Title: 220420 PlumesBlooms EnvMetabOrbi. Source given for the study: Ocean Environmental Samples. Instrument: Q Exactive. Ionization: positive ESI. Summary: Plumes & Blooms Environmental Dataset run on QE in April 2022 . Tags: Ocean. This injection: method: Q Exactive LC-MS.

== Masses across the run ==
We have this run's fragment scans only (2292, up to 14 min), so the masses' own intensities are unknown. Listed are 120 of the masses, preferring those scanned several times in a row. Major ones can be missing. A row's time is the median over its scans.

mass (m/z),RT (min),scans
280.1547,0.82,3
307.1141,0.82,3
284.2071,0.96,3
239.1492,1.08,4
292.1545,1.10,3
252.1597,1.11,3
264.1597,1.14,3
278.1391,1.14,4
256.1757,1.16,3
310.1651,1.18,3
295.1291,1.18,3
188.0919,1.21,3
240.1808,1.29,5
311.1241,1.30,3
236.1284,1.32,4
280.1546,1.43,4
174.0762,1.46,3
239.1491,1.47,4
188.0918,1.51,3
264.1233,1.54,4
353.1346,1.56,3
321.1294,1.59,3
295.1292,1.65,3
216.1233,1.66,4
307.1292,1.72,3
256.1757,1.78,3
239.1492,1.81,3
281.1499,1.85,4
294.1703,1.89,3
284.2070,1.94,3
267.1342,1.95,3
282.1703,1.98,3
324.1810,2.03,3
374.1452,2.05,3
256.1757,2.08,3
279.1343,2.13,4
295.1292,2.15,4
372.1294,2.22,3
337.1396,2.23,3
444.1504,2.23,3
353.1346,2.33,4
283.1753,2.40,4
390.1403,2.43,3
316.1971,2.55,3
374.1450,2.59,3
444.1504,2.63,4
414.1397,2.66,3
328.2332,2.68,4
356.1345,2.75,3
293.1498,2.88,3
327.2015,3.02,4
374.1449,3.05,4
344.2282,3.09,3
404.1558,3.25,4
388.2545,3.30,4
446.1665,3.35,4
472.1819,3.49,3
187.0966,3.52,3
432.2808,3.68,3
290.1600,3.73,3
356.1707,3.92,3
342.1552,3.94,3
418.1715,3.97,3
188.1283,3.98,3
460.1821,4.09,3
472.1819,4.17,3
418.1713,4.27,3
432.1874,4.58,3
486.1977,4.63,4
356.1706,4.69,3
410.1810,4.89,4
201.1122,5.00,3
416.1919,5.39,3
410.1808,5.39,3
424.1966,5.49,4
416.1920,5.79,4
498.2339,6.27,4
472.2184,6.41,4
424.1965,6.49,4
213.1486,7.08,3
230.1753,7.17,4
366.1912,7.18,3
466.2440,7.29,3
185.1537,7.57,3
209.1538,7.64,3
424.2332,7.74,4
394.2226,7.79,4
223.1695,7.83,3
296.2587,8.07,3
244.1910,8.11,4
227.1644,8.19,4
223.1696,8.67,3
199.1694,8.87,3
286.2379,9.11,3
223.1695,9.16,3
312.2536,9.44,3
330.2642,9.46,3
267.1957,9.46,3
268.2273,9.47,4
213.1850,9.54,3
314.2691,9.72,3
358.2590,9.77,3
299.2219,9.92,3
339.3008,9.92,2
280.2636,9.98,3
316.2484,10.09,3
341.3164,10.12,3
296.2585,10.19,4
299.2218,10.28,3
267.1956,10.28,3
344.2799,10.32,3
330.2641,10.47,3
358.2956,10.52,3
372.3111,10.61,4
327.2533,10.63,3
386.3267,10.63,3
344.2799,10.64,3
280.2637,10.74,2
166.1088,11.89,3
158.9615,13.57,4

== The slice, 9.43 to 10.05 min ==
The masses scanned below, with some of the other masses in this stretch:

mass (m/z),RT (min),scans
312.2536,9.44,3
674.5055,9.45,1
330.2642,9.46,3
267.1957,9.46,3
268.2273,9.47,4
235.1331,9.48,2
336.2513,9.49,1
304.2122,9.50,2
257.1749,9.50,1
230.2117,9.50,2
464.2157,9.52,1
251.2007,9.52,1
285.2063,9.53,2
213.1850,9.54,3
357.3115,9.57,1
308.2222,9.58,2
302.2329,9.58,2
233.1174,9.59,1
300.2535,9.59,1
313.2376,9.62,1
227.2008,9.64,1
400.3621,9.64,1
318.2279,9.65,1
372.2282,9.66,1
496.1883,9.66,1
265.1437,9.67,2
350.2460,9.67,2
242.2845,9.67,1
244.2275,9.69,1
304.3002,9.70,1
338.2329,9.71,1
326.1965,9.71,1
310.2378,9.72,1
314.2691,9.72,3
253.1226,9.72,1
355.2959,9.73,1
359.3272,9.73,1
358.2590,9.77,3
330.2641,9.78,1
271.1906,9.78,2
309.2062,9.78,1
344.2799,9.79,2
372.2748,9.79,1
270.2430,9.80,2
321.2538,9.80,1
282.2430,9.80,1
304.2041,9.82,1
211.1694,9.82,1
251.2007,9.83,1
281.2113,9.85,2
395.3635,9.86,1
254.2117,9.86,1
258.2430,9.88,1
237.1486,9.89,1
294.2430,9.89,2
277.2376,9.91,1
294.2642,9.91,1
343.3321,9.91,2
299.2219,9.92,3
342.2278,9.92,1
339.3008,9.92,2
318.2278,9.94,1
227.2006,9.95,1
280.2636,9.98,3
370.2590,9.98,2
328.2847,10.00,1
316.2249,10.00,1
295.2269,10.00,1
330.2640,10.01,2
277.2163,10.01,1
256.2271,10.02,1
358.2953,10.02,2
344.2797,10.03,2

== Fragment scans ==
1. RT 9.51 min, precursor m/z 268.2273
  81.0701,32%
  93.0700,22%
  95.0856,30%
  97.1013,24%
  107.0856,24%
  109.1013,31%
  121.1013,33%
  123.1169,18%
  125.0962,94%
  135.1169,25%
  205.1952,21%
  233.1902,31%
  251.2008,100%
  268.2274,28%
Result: Ion formula C16H30NO2+; adduct and structure open.
Peaks:
- 268.2274: precursor
- 251.2008: C16H27O2+ loss of NH3
- 233.1902: C16H25O+ loss of H2O + NH3
- 205.1952: C15H25+ loss of CH5NO2
- 135.1169: C10H15+
- 125.0962: C8H13O+
- 123.1169: C9H15+
- 121.1013: C9H13+
- 109.1013: C8H13+
- 107.0856: C8H11+
- 97.1013: C7H13+
- 95.0856: C7H11+
- 93.0700: C7H9+
- 81.0701: C6H9+

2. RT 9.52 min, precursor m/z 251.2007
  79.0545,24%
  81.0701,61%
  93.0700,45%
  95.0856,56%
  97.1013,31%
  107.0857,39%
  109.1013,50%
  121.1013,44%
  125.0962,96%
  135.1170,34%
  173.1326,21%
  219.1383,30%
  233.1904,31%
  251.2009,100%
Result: Ion formula C16H27O2+; adduct and structure open.
Peaks:
- 251.2009: precursor
- 233.1904: C16H25O+ loss of H2O
- 173.1326: C13H17+
- 135.1170: C10H15+
- 125.0962: C8H13O+
- 121.1013: C9H13+
- 109.1013: C8H13+
- 107.0857: C8H11+
- 97.1013: C7H13+
- 95.0856: C7H11+
- 93.0700: C7H9+
- 81.0701: C6H9+
- 79.0545: C6H7+

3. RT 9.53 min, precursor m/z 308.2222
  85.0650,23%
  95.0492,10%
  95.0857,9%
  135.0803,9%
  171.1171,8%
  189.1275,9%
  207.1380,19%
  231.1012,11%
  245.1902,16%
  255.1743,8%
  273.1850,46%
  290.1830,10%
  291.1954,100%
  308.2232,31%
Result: Ion formula C18H30NO3+; adduct and structure open.
Peaks:
- 308.2232: precursor
- 291.1954: C18H27O3+ loss of NH3
- 273.1850: C18H25O2+ loss of H2O + NH3
- 255.1743: C18H23O+ loss of 2 H2O + NH3
- 245.1902: C17H25O+ loss of CH5NO2
- 207.1380: C13H19O2+
- 189.1275: C13H17O+
- 135.0803: C9H11O+
- 95.0857: C7H11+
- 95.0492: C6H7O+
- 85.0650: C5H9O+

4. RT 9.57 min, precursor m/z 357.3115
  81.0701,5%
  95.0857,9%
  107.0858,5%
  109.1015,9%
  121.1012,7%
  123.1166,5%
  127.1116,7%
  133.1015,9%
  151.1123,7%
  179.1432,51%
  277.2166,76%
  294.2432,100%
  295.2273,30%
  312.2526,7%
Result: Best ion formula, uncertain: C20H41N2O3+. A better scan would help confirm this.
Peaks:
- 294.2432: C18H32NO2+
- 179.1432: C12H19O+
- 151.1123: C10H15O+
- 133.1015: C10H13+
- 127.1116: C8H15O+
- 123.1166: C9H15+
- 121.1012: C9H13+
- 109.1015: C8H13+
- 107.0858: C8H11+
- 95.0857: C7H11+
- 81.0701: C6H9+

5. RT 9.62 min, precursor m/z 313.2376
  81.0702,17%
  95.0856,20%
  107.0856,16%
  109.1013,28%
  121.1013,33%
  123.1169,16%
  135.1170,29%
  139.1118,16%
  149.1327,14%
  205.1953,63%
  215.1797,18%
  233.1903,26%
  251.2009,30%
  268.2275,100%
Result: Ion formula C18H33O4+; adduct and structure open.
Peaks:
- 251.2009: C16H27O2+ loss of C2H6O2
- 233.1903: C16H25O+
- 215.1797: C16H23+
- 205.1953: C15H25+
- 149.1327: C11H17+
- 139.1118: C9H15O+
- 135.1170: C10H15+
- 123.1169: C9H15+
- 121.1013: C9H13+
- 109.1013: C8H13+
- 107.0856: C8H11+
- 95.0856: C7H11+
- 81.0702: C6H9+

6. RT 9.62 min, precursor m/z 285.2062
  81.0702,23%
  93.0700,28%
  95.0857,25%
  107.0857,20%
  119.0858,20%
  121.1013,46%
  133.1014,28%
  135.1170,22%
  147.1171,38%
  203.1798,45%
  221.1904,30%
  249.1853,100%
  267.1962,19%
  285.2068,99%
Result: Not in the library, but it fragments like 8-hydroxy-8-(3-octyloxiran-2-yl)octanoic acid (CCCCCCCCC1OC1C(O)CCCCCCC(=O)O) offset by -30.0470 = -C2H6. Likely C16H28O4, observed as [M+H]+. The link is tentative.
Peaks:
- 285.2068: precursor
- 249.1853: C16H25O2+ loss of 2 H2O
- 221.1904: C15H25O+ loss of CH2O2 + H2O
- 203.1798: C15H23+
- 147.1171: C11H15+
- 135.1170: C10H15+
- 121.1013: C9H13+
- 119.0858: C9H11+
- 107.0857: C8H11+
- 95.0857: C7H11+
- 93.0700: C7H9+
- 81.0702: C6H9+

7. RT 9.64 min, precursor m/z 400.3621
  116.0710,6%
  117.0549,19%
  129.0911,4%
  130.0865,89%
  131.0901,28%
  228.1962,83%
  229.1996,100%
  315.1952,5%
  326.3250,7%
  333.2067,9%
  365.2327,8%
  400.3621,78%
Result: Best ion formula, uncertain: C23H47N2O3+. What was isolated is the M+1 isotope of that ion.

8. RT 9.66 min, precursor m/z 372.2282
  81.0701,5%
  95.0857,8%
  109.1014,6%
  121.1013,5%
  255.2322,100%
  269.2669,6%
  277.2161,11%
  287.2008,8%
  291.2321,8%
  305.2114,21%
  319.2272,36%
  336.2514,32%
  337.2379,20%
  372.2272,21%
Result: Precursor loses HCl to 336.2514. Small ions: 121.1013 C9H13+, 109.1014 C8H13+, 95.0857 C7H11+, 81.0701 C6H9+.

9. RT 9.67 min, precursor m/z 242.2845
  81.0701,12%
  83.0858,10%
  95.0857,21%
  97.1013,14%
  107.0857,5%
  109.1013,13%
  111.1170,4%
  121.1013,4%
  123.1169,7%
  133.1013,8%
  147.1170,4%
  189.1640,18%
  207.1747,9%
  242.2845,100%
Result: Best ion formula, uncertain: C16H36N+.

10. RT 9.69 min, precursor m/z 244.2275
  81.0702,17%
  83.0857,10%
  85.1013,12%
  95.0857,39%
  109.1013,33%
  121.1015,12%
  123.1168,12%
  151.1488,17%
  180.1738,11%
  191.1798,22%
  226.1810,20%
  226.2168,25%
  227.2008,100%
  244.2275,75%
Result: [M+H]+ of C14H29NO2; probably N-lauroylethanolamine, CCCCCCCCCCCC(=O)NCCO or a near isomer.
Peaks:
- 244.2275: precursor
- 227.2008: C14H27O2+ loss of NH3
- 226.2168: C14H28NO+ loss of H2O
- 191.1798: C14H23+ loss of 2 H2O + NH3
- 151.1488: C11H19+
- 123.1168: C9H15+
- 121.1015: C9H13+
- 109.1013: C8H13+
- 95.0857: C7H11+
- 85.1013: C6H13+
- 83.0857: C6H11+
- 81.0702: C6H9+

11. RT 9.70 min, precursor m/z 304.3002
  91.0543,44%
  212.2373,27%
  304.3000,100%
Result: Benzododecinium, CCCCCCCCCCCC[N+](C)(C)Cc1ccccc1 or a close isomer (C21H38N, [M]+). Class: Benzene and substituted derivatives.
Peaks:
- 304.3000: precursor
- 212.2373: C14H30N+ loss of C7H8
- 91.0543: C7H7+

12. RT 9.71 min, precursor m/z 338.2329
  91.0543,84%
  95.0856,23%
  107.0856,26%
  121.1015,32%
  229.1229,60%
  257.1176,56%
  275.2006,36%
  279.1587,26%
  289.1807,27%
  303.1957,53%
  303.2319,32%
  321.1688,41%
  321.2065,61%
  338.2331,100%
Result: C19H32NO4+; most likely C19H28O4 as [M+NH4]+. No structure assigned.
Peaks:
- 338.2331: precursor
- 321.2065: C19H29O4+ loss of NH3
- 303.1957: C19H27O3+ loss of H2O + NH3
- 289.1807: C18H25O3+
- 279.1587: C16H23O4+ loss of C3H9N
- 275.2006: C18H27O2+ loss of CH5NO2
- 121.1015: C9H13+
- 107.0856: C8H11+
- 95.0856: C7H11+
- 91.0543: C7H7+

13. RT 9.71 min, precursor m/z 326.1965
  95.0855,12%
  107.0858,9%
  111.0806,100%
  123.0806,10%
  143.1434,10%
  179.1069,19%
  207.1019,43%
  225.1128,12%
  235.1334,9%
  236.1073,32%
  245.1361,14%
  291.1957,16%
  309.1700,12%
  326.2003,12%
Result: C17H28NO5+; most likely C17H24O5 as [M+NH4]+. No structure assigned.
Peaks:
- 326.2003: precursor
- 309.1700: C17H25O5+ loss of NH3
- 235.1334: C14H19O3+ loss of C3H9NO2
- 225.1128: C12H17O4+
- 207.1019: C12H15O3+
- 179.1069: C11H15O2+
- 143.1434: C9H19O+
- 123.0806: C8H11O+
- 111.0806: C7H11O+
- 107.0858: C8H11+
- 95.0855: C7H11+

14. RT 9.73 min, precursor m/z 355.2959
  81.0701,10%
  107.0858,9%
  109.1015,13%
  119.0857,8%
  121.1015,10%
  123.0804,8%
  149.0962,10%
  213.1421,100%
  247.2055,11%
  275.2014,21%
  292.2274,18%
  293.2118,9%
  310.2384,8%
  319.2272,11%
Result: Ion formula C20H39N2O3+; adduct and structure open. A better scan would help confirm this. Some main peaks are unassigned, so the spectrum may be mixed.

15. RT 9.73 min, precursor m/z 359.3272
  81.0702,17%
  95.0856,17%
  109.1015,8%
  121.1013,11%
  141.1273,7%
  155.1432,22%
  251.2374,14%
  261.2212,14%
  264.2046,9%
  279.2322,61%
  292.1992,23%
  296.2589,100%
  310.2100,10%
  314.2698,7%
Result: Best ion formula, uncertain: C20H43N2O3+.
Peaks:
- 314.2698: C18H36NO3+ loss of C2H7N
- 296.2589: C18H34NO2+
- 251.2374: C17H31O+
- 155.1432: C10H19O+
- 141.1273: C9H17O+
- 121.1013: C9H13+
- 109.1015: C8H13+
- 95.0856: C7H11+
- 81.0702: C6H9+

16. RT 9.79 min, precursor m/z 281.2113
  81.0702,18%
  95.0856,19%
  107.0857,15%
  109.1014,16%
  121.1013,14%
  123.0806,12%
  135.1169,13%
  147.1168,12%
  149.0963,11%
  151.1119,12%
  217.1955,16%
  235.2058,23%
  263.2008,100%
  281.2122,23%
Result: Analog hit: FA 18:2;O | [M+H]+ | delta -16.0313 | -CH4. Ion C17H29O3+, neutral C17H28O3. The scaffold is a hypothesis.
Peaks:
- 281.2122: precursor
- 263.2008: C17H27O2+ loss of H2O
- 235.2058: C16H27O+ loss of CH2O2
- 217.1955: C16H25+ loss of CH2O2 + H2O
- 151.1119: C10H15O+
- 149.0963: C10H13O+
- 147.1168: C11H15+
- 135.1169: C10H15+
- 123.0806: C8H11O+
- 121.1013: C9H13+
- 109.1014: C8H13+
- 107.0857: C8H11+
- 95.0856: C7H11+
- 81.0702: C6H9+

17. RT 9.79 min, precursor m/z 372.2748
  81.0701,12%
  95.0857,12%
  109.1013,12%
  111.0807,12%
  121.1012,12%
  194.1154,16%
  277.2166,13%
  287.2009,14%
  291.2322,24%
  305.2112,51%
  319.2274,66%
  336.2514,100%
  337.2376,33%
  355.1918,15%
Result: C20H38NO5+; most likely C20H34O5 as [M+NH4]+. No structure assigned.
Peaks:
- 337.2376: C20H33O4+ loss of H2O + NH3
- 319.2274: C20H31O3+ loss of 2 H2O + NH3
- 305.2112: C19H29O3+
- 291.2322: C19H31O2+
- 287.2009: C19H27O2+
- 277.2166: C18H29O2+
- 121.1012: C9H13+
- 111.0807: C7H11O+
- 109.1013: C8H13+
- 95.0857: C7H11+
- 81.0701: C6H9+

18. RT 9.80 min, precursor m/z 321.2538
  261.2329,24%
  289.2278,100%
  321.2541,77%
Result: C19H33N2O2+; most likely C19H32N2O2 as [M+H]+. No structure assigned.
Peaks:
- 321.2541: precursor
- 289.2278: C18H29N2O+ loss of CH4O
- 261.2329: C17H29N2+ loss of C2H4O2

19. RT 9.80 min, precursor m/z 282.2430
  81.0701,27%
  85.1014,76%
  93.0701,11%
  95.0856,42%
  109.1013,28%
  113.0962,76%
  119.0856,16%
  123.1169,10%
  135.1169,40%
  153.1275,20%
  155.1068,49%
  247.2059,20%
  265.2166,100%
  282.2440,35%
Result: Best ion formula, uncertain: C17H32NO2+. This ion alone may not settle the call.
Peaks:
- 282.2440: precursor
- 265.2166: C17H29O2+ loss of NH3
- 247.2059: C17H27O+ loss of H2O + NH3
- 155.1068: C9H15O2+
- 153.1275: C10H17O+
- 135.1169: C10H15+
- 123.1169: C9H15+
- 119.0856: C9H11+
- 113.0962: C7H13O+
- 109.1013: C8H13+
- 95.0856: C7H11+
- 93.0701: C7H9+
- 85.1014: C6H13+
- 81.0701: C6H9+

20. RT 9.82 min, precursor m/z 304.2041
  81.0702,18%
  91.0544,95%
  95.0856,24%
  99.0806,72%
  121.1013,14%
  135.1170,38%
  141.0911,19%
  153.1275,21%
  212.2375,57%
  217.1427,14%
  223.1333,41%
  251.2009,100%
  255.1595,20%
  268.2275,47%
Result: Precursor loses HCl to 268.2275. Small ions: 153.1275 C10H17O+, 141.0911 C8H13O2+, 135.1170 C10H15+, 121.1013 C9H13+, 99.0806 C6H11O+, 95.0856 C7H11+, 91.0544 C7H7+, 81.0702 C6H9+. Commonly read as 91.0544 (benzyl or tropylium), though other structures fit. Ranked ion formulas (unconfirmed): C15H31NO3P+ 0.38.

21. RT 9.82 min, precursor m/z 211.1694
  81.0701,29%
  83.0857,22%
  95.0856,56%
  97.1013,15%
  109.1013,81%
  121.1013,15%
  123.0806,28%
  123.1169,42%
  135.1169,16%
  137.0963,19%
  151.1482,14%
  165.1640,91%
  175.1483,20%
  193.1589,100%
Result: Ion formula C13H23O2+; adduct and structure open.
Peaks:
- 193.1589: C13H21O+ loss of H2O
- 175.1483: C13H19+ loss of 2 H2O
- 165.1640: C12H21+ loss of CH2O2
- 151.1482: C11H19+ loss of C2H4O2
- 137.0963: C9H13O+ loss of C4H10O
- 135.1169: C10H15+ loss of C3H8O2
- 123.1169: C9H15+ loss of C4H8O2
- 123.0806: C8H11O+ loss of C5H12O
- 121.1013: C9H13+ loss of C4H10O2
- 109.1013: C8H13+
- 97.1013: C7H13+
- 95.0856: C7H11+
- 83.0857: C6H11+
- 81.0701: C6H9+

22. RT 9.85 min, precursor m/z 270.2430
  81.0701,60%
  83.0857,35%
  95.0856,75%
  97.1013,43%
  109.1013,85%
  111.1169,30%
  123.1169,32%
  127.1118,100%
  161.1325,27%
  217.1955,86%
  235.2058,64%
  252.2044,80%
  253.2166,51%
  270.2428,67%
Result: Ion formula C16H32NO2+; adduct and structure open.
Peaks:
- 270.2428: precursor
- 253.2166: C16H29O2+ loss of NH3
- 235.2058: C16H27O+ loss of H2O + NH3
- 217.1955: C16H25+ loss of 2 H2O + NH3
- 127.1118: C8H15O+
- 123.1169: C9H15+
- 111.1169: C8H15+
- 109.1013: C8H13+
- 97.1013: C7H13+
- 95.0856: C7H11+
- 83.0857: C6H11+
- 81.0701: C6H9+

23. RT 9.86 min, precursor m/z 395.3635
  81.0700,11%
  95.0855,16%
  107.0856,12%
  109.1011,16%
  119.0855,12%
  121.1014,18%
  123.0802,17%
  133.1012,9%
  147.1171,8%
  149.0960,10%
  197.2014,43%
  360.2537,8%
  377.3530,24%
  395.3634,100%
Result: Best ion formula, uncertain: C24H47N2O2+.
Peaks:
- 395.3634: precursor
- 377.3530: C24H45N2O+ loss of H2O
- 197.2014: C12H25N2+
- 149.0960: C10H13O+
- 147.1171: C11H15+
- 133.1012: C10H13+
- 123.0802: C8H11O+
- 121.1014: C9H13+
- 119.0855: C9H11+
- 109.1011: C8H13+
- 107.0856: C8H11+
- 95.0855: C7H11+
- 81.0700: C6H9+

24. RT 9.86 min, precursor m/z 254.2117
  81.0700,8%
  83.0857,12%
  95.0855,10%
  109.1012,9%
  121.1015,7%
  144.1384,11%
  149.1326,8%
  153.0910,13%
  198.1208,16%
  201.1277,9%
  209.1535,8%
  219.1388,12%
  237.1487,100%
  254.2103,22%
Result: Ion formula C15H28NO2+; adduct and structure open. Some main peaks are unassigned, so the spectrum may be mixed.

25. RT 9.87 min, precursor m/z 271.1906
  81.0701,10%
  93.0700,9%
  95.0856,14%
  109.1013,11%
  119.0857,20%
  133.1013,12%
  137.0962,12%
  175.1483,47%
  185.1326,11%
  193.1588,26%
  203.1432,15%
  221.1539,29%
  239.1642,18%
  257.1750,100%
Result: Tentatively the lipid FA 14:2;O2 methyl ester (C15H26O4, [M+H]+).
Peaks:
- 257.1750: C14H25O4+ loss of CH2
- 239.1642: C14H23O3+ loss of CH4O
- 221.1539: C14H21O2+
- 203.1432: C14H19O+
- 193.1588: C13H21O+ loss of C2H6O3
- 185.1326: C14H17+
- 175.1483: C13H19+
- 137.0962: C9H13O+
- 133.1013: C10H13+
- 119.0857: C9H11+
- 109.1013: C8H13+
- 95.0856: C7H11+
- 93.0700: C7H9+
- 81.0701: C6H9+

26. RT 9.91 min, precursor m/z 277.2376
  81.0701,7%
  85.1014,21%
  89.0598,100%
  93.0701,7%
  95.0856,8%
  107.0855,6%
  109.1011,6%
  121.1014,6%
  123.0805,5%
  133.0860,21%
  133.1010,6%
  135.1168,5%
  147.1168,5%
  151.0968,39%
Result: [M+H]+ of C15H32O4; best candidate, uncertain: 2-[2-(2-nonoxyethoxy)ethoxy]ethanol, CCCCCCCCCOCCOCCOCCO.
Structure candidates for C15H32O4 [M+H]+, most likely first:
- 2-[2-(2-nonoxyethoxy)ethoxy]ethanol, CCCCCCCCCOCCOCCOCCO, p=63%
- not listed, p=37%
Peaks:
- 151.0968: C6H15O4+
- 147.1168: C11H15+
- 135.1168: C10H15+
- 133.1010: C10H13+
- 123.0805: C8H11O+
- 121.1014: C9H13+
- 109.1011: C8H13+
- 107.0855: C8H11+
- 95.0856: C7H11+
- 93.0701: C7H9+
- 85.1014: C6H13+
- 81.0701: C6H9+

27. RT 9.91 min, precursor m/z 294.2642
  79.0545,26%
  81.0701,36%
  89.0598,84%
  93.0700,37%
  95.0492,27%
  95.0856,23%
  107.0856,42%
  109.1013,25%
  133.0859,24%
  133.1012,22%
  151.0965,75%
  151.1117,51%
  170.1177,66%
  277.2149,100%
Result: Comes out with scan 26, and the two masses fit one molecule, C15H32O4, as [M+H]+ there and [M+NH4]+ here. That would make the ion C15H36NO4+.
Peaks:
- 151.1117: C10H15O+
- 151.0965: C6H15O4+
- 133.1012: C10H13+
- 109.1013: C8H13+
- 107.0856: C8H11+
- 95.0856: C7H11+
- 95.0492: C6H7O+
- 93.0700: C7H9+
- 81.0701: C6H9+
- 79.0545: C6H7+

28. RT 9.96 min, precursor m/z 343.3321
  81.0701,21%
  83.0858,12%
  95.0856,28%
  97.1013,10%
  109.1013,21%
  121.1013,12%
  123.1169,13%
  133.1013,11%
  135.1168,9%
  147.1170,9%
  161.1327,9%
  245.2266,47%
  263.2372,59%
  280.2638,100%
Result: Small ions: 135.1168 C10H15+, 133.1013 C10H13+, 123.1169 C9H15+, 121.1013 C9H13+, 109.1013 C8H13+, 97.1013 C7H13+, 95.0856 C7H11+, 83.0858 C6H11+, 81.0701 C6H9+. Ranked ion formulas (unconfirmed): C20H43N2O2+ 0.44.

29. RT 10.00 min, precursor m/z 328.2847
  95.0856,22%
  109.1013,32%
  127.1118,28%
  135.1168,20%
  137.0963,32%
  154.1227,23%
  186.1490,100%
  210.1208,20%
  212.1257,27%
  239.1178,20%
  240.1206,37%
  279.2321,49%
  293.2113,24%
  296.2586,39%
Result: Ion formula C19H38NO3+; adduct and structure open.
Peaks:
- 296.2586: C18H34NO2+ loss of CH4O
- 279.2321: C18H31O2+
- 186.1490: C10H20NO2+
- 154.1227: C9H16NO+
- 137.0963: C9H13O+
- 135.1168: C10H15+
- 127.1118: C8H15O+
- 109.1013: C8H13+
- 95.0856: C7H11+

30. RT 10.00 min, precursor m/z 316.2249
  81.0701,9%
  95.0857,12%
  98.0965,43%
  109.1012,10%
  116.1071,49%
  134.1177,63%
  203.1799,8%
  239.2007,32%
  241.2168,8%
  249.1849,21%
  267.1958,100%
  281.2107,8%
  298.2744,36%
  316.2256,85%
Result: Best ion formula, uncertain: C18H31NNaO2+. This ion alone may not settle the call.
Peaks:
- 316.2256: precursor
- 249.1849: C16H25O2+ loss of C2H6NNa
- 241.2168: C15H29O2+ loss of C3H2NNa
- 239.2007: C15H27O2+ loss of C3H4NNa
- 203.1799: C15H23+
- 134.1177: C6H16NO2+
- 116.1071: C6H14NO+
- 109.1012: C8H13+
- 98.0965: C6H12N+
- 95.0857: C7H11+
- 81.0701: C6H9+

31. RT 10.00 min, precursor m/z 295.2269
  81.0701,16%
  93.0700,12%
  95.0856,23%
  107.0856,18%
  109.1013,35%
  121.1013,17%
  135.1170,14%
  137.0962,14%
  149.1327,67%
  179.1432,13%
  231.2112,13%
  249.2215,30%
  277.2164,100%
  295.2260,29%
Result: Ion formula C18H31O3+; adduct and structure open.
Peaks:
- 295.2260: precursor
- 277.2164: C18H29O2+ loss of H2O
- 249.2215: C17H29O+ loss of CH2O2
- 231.2112: C17H27+ loss of CH2O2 + H2O
- 179.1432: C12H19O+
- 149.1327: C11H17+
- 137.0962: C9H13O+
- 135.1170: C10H15+
- 121.1013: C9H13+
- 109.1013: C8H13+
- 107.0856: C8H11+
- 95.0856: C7H11+
- 93.0700: C7H9+
- 81.0701: C6H9+

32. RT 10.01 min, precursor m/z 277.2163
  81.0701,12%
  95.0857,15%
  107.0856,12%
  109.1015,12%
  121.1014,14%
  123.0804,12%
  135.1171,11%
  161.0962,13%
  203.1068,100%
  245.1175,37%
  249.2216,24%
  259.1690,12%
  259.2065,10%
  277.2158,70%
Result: Ion formula C18H29O2+; adduct and structure open.

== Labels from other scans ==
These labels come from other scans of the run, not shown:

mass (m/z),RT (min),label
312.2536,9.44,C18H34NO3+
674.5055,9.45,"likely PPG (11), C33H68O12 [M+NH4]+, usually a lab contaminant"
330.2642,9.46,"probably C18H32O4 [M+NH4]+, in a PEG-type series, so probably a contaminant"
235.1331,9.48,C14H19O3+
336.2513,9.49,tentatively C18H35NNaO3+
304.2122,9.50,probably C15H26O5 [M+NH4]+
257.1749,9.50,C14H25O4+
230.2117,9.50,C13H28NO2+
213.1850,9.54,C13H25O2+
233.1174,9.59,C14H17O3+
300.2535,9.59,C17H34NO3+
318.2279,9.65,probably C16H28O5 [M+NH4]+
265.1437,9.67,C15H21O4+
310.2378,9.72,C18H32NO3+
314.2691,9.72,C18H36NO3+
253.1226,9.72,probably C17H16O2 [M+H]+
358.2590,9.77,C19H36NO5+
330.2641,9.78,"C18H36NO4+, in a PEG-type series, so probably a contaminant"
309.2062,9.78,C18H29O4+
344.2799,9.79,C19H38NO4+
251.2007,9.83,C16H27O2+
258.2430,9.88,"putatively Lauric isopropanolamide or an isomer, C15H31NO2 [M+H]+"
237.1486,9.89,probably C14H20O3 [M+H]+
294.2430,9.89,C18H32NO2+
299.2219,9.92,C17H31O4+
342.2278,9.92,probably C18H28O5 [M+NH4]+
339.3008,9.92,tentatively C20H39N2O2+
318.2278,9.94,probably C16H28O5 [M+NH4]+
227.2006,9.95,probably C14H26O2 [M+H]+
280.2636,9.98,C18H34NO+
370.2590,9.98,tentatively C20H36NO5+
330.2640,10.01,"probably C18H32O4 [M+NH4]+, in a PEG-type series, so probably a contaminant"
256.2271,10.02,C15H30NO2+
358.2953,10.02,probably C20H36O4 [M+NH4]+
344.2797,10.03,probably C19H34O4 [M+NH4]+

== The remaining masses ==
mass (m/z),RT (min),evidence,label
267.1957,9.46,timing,probably [M+H-H2O]+ of the molecule that gives 285.2063 (C16H28O4)
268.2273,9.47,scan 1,C16H30NO2+
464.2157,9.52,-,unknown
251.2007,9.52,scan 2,C16H27O2+
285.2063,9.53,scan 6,probably C16H28O4 [M+H]+
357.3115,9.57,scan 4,tentatively C20H41N2O3+
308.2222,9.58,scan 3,C18H30NO3+
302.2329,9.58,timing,probably [M+NH4]+ of the molecule that gives 285.2063 (C16H28O4)
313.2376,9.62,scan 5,C18H33O4+
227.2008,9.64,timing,probably [M+H-NH3]+ of the molecule that gives 244.2275 (likely N-lauroylethanolamine or an isomer)
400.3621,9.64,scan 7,perhaps an isotope peak of C23H47N2O3+
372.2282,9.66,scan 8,unknown
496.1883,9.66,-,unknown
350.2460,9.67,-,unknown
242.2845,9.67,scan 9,tentatively C16H36N+
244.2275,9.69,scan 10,"likely N-lauroylethanolamine or an isomer, C14H29NO2 [M+H]+"
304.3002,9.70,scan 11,"Benzododecinium or an isomer, C21H38N [M]+, usually a lab contaminant"
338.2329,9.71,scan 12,probably C19H28O4 [M+NH4]+
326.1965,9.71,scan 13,probably C17H24O5 [M+NH4]+
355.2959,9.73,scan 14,probably C20H39N2O3+ (the spectrum may be mixed)
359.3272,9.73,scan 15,tentatively C20H43N2O3+
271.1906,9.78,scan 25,"tentatively FA 14:2;O2 methyl ester, C15H26O4 [M+H]+"
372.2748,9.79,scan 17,probably C20H34O5 [M+NH4]+
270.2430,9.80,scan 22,C16H32NO2+
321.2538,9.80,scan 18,probably C19H32N2O2 [M+H]+
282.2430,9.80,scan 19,tentatively C17H32NO2+
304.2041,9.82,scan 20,unknown
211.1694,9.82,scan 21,C13H23O2+
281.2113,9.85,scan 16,probably C17H28O3 [M+H]+
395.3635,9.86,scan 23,tentatively C24H47N2O2+
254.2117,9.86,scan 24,probably C15H28NO2+ (the spectrum may be mixed)
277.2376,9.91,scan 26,"tentatively 2-[2-(2-nonoxyethoxy)ethoxy]ethanol, C15H32O4 [M+H]+, usually a lab contaminant"
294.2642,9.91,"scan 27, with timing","probably [M+NH4]+ of the molecule that gives 277.2376 (tentatively 2-[2-(2-nonoxyethoxy)ethoxy]ethanol), usually a lab contaminant"
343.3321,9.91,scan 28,unknown
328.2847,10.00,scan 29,C19H38NO3+
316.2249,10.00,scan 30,tentatively C18H31NNaO2+
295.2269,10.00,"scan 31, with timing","probably [M+H-H2O]+ of the molecule that gives 330.2640 (C18H32O4), in a PEG-type series, so probably a contaminant"
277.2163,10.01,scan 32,probably C18H29O2+

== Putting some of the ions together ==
- At 9.53 min, 3 masses probably come from one molecule, C16H28O4: 285.2063 [M+H]+, 302.2329 [M+NH4]+ and 267.1957 [M+H-H2O]+.
- At 9.69 min, 2 masses probably come from one molecule, likely N-lauroylethanolamine or an isomer (C14H29NO2): 244.2275 [M+H]+ and 227.2008 [M+H-NH3]+.
- At 9.91 min, 2 masses probably come from one molecule, tentatively 2-[2-(2-nonoxyethoxy)ethoxy]ethanol (C15H32O4), usually a lab contaminant: 277.2376 [M+H]+ and 294.2642 [M+NH4]+.
- At 10.01 min, 2 masses probably come from one molecule, C18H32O4, in a PEG-type series, so probably a contaminant: 330.2640 [M+NH4]+ and 295.2269 [M+H-H2O]+.